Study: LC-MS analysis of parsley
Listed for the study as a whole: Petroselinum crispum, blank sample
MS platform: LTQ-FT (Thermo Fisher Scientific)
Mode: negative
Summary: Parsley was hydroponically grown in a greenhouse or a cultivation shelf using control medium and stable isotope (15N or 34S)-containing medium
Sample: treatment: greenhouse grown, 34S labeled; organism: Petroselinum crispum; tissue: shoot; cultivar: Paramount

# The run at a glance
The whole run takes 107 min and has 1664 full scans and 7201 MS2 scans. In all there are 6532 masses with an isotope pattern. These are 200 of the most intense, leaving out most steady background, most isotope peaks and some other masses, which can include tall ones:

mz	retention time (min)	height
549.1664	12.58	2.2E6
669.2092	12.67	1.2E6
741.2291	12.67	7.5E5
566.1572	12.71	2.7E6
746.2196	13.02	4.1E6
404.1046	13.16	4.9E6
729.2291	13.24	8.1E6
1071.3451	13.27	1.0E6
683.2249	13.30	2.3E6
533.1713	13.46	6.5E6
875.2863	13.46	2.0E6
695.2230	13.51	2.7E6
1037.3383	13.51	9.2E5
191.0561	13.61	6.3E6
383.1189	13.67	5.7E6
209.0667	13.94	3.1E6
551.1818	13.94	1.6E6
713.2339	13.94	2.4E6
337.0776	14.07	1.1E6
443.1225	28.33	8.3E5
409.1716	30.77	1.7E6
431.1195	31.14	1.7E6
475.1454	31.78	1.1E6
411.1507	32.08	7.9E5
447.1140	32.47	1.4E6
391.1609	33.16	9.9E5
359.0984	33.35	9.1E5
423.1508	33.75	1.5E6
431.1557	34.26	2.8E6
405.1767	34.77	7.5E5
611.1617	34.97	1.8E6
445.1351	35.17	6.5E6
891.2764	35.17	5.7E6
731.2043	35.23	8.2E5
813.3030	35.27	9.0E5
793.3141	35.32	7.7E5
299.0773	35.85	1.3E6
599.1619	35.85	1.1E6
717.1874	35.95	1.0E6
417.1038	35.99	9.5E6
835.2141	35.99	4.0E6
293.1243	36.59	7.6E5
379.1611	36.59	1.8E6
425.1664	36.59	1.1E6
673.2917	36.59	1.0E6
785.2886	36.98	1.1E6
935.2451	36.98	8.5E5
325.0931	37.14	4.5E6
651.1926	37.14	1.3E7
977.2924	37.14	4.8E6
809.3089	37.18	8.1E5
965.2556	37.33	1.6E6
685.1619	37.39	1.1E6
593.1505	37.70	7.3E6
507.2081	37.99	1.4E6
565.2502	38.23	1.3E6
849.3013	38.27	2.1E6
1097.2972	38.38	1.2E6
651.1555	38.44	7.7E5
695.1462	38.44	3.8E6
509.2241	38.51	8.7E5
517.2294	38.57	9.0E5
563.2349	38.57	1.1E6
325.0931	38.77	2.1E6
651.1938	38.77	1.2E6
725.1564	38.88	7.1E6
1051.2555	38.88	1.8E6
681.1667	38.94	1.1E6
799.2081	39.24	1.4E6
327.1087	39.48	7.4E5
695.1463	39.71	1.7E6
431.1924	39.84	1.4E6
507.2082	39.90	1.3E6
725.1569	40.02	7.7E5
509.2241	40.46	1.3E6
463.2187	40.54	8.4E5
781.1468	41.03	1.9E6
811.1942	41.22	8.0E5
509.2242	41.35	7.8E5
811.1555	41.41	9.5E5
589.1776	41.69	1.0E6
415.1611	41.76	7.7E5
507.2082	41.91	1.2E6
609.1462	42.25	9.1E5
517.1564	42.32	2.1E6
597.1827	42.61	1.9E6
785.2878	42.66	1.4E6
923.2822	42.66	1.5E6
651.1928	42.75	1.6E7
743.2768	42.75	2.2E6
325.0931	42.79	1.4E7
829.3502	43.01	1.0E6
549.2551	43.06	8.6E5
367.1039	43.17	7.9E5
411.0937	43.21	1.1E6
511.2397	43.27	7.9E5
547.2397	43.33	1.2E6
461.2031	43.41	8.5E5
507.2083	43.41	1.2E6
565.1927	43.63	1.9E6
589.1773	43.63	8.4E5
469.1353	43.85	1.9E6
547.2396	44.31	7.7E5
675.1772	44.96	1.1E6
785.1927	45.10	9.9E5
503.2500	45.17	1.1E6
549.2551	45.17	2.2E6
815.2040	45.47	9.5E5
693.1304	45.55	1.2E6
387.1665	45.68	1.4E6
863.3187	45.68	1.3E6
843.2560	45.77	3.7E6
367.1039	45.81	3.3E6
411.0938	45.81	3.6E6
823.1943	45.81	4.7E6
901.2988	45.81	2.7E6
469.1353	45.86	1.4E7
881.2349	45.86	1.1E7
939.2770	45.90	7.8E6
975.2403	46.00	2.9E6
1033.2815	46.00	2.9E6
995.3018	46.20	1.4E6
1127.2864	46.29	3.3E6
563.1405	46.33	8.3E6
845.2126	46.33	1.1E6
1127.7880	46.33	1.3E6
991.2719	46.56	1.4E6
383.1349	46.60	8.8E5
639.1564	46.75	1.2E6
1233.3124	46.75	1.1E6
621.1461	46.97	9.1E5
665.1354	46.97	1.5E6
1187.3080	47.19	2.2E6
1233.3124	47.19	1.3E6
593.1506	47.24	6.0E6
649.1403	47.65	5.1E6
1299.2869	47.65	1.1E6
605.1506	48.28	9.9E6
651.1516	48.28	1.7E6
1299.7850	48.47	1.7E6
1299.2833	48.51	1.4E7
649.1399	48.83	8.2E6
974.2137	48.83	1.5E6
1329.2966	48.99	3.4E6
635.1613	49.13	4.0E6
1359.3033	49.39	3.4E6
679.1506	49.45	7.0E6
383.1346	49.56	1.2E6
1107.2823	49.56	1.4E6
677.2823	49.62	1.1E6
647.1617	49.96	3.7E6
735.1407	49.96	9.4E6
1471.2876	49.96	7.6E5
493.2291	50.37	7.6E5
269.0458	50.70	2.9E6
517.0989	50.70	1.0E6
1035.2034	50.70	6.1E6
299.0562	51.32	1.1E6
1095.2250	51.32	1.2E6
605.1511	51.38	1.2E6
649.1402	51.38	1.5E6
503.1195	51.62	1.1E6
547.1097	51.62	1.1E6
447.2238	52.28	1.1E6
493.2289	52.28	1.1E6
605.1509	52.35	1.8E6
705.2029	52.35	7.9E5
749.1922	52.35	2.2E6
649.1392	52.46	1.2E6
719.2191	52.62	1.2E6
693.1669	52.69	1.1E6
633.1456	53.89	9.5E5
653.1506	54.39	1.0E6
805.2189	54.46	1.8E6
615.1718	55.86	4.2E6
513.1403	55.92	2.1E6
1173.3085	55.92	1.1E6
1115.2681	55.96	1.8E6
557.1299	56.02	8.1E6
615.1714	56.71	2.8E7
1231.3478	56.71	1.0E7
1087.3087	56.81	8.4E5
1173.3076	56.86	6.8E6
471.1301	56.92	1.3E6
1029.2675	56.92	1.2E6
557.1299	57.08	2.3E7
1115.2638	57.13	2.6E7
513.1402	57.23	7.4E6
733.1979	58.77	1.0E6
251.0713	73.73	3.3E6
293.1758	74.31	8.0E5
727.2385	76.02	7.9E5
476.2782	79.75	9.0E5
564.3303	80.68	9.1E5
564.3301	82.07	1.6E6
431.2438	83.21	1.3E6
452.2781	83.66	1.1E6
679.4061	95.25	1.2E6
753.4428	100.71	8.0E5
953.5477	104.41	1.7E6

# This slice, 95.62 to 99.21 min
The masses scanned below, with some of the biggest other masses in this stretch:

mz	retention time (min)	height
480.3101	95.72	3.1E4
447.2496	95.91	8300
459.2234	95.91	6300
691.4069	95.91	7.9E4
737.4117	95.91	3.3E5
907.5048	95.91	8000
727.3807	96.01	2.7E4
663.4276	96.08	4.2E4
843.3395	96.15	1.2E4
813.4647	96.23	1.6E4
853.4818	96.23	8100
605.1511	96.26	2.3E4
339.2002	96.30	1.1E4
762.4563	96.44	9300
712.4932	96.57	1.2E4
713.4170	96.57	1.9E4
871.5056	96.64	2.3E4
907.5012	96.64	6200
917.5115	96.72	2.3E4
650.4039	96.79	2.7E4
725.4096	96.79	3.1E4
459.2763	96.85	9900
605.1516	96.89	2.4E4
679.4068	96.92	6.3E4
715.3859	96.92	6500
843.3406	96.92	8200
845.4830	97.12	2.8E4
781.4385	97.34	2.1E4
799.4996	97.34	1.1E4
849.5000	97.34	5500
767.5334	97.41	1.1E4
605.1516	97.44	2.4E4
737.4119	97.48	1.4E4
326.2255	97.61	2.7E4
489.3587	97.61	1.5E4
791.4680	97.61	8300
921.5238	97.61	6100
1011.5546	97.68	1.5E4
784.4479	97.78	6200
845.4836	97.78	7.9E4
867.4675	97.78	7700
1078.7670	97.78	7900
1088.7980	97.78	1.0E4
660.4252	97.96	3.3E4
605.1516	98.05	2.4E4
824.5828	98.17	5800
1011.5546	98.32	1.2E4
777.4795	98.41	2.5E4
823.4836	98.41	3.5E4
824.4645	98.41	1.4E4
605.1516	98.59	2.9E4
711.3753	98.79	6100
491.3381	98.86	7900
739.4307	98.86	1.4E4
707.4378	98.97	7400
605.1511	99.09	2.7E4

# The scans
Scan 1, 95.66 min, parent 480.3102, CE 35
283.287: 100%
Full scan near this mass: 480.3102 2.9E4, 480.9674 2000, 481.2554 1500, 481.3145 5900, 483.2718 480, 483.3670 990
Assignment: A weak lead: LPE 18:0, C23H48NO7P, [M-H]-. A better scan would help confirm this.

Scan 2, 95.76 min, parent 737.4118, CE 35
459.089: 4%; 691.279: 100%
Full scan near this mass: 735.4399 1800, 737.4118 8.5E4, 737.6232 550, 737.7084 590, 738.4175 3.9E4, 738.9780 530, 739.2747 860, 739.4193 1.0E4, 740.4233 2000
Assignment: Ion formula probably C39H61O13-. This ion alone may not settle the call. Much of the strong signal is not assigned to this ion.

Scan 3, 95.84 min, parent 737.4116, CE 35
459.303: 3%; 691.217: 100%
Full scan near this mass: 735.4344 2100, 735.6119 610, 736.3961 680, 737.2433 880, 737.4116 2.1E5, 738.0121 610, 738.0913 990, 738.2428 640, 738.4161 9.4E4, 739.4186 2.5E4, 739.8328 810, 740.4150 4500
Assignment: Ion formula probably C39H61O13-. This ion alone may not settle the call. Much of the strong signal is not assigned to this ion.

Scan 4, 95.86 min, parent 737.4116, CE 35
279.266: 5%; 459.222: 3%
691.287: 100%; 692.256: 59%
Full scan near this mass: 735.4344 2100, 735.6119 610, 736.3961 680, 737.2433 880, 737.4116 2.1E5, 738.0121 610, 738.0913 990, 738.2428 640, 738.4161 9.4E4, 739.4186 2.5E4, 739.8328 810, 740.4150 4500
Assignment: Ion formula probably C39H61O13-. This ion alone may not settle the call. Much of the strong signal is not assigned to this ion.

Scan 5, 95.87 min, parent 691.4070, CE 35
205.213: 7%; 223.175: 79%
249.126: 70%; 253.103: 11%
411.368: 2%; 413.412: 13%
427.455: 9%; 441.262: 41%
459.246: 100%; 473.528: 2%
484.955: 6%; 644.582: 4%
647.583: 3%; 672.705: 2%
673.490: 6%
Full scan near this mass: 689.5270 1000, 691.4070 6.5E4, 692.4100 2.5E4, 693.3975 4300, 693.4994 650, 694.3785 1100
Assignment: Elutes with scan 2, and together they fit one molecule, C38H60O11, as [M+HCOO]- there and [M-H]- here. The ion is then C38H59O11-.

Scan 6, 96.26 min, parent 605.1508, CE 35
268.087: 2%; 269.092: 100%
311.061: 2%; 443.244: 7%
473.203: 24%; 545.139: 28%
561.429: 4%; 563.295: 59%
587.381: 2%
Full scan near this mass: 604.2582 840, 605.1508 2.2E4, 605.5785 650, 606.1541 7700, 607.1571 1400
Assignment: Ion formula probably C28H29O15-. A better scan would help confirm this. Much of the strong signal is not assigned to this ion.

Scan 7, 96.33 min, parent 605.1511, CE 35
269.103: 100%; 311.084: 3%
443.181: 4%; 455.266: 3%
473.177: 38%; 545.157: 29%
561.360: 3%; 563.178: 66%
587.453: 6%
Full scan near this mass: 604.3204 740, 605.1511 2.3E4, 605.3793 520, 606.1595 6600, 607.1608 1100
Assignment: Ion formula probably C28H29O15-. A better scan would help confirm this.

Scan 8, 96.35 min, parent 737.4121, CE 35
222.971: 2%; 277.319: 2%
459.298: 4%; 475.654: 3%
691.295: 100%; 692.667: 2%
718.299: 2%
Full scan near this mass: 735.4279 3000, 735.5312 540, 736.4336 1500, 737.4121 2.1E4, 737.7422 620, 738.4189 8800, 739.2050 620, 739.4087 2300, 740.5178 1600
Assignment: Ion formula probably C39H61O13-. This ion alone may not settle the call. Much of the strong signal is not assigned to this ion.

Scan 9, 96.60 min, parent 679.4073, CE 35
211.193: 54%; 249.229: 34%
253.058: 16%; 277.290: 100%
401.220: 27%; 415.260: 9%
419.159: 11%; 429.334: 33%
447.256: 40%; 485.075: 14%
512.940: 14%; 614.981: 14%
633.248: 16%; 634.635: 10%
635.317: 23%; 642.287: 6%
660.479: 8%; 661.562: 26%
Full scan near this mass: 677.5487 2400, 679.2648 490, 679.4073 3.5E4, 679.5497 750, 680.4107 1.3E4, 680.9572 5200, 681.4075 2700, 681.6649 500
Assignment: Tentative formulas, best first: C38H55N4O7- 0.08. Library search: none.

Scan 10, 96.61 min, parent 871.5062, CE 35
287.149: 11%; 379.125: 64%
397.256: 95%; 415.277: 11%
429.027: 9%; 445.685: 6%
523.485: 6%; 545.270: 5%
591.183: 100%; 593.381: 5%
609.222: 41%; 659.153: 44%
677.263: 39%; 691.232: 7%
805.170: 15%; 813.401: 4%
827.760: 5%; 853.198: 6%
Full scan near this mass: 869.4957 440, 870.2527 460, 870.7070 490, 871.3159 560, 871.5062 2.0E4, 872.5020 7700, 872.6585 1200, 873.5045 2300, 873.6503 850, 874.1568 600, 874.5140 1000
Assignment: Ion formula probably C45H75O16-. A better scan would help confirm this. Much of the strong signal is not assigned to this ion.

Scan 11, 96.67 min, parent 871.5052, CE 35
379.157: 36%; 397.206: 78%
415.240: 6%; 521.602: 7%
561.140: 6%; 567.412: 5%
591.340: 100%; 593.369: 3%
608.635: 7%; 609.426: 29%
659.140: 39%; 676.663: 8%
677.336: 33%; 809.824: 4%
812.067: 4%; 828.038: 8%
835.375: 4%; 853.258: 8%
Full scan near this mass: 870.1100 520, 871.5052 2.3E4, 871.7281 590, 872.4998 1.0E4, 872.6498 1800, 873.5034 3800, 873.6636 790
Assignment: Ion formula probably C45H75O16-.
Fragment ions: m/z 379.157 C23H23O5- | m/z 397.206 C17H33O10- | m/z 567.412 C29H59O10- | m/z 591.340 C29H51O12-
Chance of each structure for C45H76O16 [M-H]-: semduramicin, COC1CCC(OC2CC(C3OC(C)(O)C(C)CC3C)OC2C2(C)CCC(C3(C)CCC4(CC(O)C(C)C(C(C)C5OC(O)(CC(=O)O)C(C)C(O)C5OC)O4)O3)O2)OC1C 0.46 | not listed 0.54

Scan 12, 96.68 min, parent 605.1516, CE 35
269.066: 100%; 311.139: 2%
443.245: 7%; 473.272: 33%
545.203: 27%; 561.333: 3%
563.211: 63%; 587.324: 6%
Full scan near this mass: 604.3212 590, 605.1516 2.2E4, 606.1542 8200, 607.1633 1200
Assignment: Ion formula probably C28H29O15-. A better scan would help confirm this. Much of the strong signal is not assigned to this ion.

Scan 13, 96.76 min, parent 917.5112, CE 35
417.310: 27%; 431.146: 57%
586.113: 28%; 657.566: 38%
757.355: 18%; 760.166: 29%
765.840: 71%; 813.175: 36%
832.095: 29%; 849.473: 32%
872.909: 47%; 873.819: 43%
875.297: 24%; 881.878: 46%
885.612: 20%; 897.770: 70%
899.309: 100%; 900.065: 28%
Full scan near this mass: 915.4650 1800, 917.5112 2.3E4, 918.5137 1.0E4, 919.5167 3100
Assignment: Ion formula probably C46H77O18-. A better scan would help confirm this. Much of the strong signal is not assigned to this ion.

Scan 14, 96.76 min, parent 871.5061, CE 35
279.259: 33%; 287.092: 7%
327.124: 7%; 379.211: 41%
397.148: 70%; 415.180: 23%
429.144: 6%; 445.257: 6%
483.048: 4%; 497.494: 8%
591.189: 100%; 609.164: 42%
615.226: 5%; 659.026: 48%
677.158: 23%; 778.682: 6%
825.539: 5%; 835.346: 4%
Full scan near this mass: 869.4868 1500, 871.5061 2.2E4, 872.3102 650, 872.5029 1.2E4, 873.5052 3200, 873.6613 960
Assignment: Ion formula probably C45H75O16-. A better scan would help confirm this.

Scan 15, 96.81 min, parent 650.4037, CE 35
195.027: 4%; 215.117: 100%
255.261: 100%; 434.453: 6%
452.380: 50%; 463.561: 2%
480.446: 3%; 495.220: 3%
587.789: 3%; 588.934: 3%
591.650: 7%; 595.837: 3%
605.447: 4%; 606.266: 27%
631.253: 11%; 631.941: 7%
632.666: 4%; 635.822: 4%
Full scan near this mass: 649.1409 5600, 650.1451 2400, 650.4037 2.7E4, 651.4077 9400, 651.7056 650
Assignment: Ion formula probably C32H61NO10P-.

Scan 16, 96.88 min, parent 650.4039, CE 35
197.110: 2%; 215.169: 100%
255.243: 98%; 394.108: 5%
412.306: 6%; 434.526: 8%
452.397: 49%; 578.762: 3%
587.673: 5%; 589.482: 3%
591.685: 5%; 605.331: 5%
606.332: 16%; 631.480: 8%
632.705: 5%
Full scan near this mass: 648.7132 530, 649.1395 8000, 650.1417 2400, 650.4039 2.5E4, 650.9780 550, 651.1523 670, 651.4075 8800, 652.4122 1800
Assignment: Formula: undetermined. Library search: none.

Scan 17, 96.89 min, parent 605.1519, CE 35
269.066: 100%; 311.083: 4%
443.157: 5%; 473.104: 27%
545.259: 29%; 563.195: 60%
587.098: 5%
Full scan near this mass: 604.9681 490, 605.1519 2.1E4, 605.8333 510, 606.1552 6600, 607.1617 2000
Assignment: Ion formula probably C28H29O15-. A better scan would help confirm this. Much of the strong signal is not assigned to this ion.

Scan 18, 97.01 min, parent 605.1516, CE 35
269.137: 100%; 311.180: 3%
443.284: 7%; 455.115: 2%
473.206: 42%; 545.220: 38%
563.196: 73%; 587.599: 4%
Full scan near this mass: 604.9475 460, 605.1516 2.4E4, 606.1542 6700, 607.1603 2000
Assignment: Ion formula probably C28H29O15-. A better scan would help confirm this. Much of the strong signal is not assigned to this ion.

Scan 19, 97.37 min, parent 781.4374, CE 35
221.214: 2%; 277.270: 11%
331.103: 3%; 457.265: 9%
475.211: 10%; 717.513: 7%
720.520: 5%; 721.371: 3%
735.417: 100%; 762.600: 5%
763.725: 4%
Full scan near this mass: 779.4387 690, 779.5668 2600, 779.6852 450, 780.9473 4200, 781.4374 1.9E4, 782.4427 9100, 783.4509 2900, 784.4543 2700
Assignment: Ion formula probably C41H65O14-. A better scan would help confirm this. Much of the strong signal is not assigned to this ion.

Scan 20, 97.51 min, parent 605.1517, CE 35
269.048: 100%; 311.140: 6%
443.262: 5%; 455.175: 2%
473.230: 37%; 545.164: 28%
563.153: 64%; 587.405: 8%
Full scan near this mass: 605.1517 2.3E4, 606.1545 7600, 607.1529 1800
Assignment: Ion formula probably C28H29O15-. A better scan would help confirm this. Much of the strong signal is not assigned to this ion.

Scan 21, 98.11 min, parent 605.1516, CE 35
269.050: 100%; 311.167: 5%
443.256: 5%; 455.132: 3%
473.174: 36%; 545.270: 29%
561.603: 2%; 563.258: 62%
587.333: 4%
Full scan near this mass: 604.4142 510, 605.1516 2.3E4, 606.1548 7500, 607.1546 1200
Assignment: Ion formula probably C28H29O15-. A better scan would help confirm this. Much of the strong signal is not assigned to this ion.

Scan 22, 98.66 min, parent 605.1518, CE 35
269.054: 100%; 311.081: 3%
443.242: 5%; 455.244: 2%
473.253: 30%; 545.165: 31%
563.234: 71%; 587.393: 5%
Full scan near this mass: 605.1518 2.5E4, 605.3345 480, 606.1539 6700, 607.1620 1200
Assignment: Ion formula probably C28H29O15-. A better scan would help confirm this. Much of the strong signal is not assigned to this ion.

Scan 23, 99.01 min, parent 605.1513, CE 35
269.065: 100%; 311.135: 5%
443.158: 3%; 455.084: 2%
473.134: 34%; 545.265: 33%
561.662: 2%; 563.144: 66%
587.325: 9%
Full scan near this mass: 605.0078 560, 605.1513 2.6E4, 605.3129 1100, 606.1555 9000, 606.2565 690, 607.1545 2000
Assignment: Ion formula probably C28H29O15-. A better scan would help confirm this.

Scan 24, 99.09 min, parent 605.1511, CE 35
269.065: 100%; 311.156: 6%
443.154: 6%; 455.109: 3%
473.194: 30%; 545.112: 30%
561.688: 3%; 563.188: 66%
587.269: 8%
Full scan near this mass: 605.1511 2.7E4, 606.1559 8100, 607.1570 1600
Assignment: Ion formula probably C28H29O15-. A better scan would help confirm this. Much of the strong signal is not assigned to this ion.

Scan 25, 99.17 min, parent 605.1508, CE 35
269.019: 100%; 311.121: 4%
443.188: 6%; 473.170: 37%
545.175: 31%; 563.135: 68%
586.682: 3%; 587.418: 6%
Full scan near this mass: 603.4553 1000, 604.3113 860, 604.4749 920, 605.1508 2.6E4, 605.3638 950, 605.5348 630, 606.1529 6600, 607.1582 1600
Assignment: Ion formula probably C28H29O15-. A better scan would help confirm this. Much of the strong signal is not assigned to this ion.

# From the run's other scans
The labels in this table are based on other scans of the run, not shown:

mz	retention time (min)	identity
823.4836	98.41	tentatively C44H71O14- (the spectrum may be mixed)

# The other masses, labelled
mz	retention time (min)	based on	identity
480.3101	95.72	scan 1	tentatively LPE 18:0, C23H48NO7P [M-H]-
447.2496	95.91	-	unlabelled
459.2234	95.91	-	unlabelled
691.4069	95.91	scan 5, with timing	probably [M-H]- of the molecule that gives 737.4117 (tentatively C38H60O11)
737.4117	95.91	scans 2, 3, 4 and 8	tentatively C39H61O13- (the spectrum may be mixed), which with 691.4069 and 727.3807 fits [M+HCOO]- of C38H60O11
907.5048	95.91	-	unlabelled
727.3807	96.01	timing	probably [M+Cl]- of the molecule that gives 737.4117 (tentatively C38H60O11)
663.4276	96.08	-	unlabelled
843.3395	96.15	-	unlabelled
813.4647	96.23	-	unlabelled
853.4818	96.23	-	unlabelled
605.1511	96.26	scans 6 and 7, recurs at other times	tentatively C28H29O15- (the spectrum may be mixed) (perhaps background, or a peak's tail)
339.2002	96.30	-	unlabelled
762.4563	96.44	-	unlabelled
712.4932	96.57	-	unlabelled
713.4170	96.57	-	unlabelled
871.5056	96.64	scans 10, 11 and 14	tentatively C45H75O16- (the spectrum may be mixed)
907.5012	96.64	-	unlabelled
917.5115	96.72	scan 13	tentatively C46H77O18- (the spectrum may be mixed)
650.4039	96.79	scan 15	tentatively C32H61NO10P-
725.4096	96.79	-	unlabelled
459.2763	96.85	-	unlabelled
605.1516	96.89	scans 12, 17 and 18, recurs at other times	tentatively C28H29O15- (the spectrum may be mixed) (perhaps background, or a peak's tail)
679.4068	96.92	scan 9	unlabelled
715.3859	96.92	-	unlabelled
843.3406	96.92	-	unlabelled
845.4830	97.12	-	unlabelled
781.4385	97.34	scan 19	tentatively C41H65O14- (the spectrum may be mixed)
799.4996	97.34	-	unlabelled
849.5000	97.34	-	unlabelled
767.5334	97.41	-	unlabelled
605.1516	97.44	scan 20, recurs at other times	tentatively C28H29O15- (the spectrum may be mixed) (perhaps background, or a peak's tail)
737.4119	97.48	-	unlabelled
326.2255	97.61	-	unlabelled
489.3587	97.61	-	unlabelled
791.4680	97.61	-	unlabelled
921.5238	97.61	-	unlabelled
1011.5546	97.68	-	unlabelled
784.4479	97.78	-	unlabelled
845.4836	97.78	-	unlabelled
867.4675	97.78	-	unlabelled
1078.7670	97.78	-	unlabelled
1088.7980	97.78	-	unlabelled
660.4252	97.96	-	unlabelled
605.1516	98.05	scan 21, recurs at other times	tentatively C28H29O15- (the spectrum may be mixed) (perhaps background, or a peak's tail)
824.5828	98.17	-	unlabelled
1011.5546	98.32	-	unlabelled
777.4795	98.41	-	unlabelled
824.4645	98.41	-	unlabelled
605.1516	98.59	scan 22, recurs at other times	tentatively C28H29O15- (the spectrum may be mixed) (perhaps background, or a peak's tail)
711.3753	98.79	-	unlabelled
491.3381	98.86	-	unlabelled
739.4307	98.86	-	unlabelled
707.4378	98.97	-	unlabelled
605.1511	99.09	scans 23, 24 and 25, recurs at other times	tentatively C28H29O15- (perhaps background, or a peak's tail)

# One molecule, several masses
- At 95.91 min, 3 masses probably come from one molecule, C38H60O11: 737.4117 [M+HCOO]-, 691.4069 [M-H]- and 727.3807 [M+Cl]-.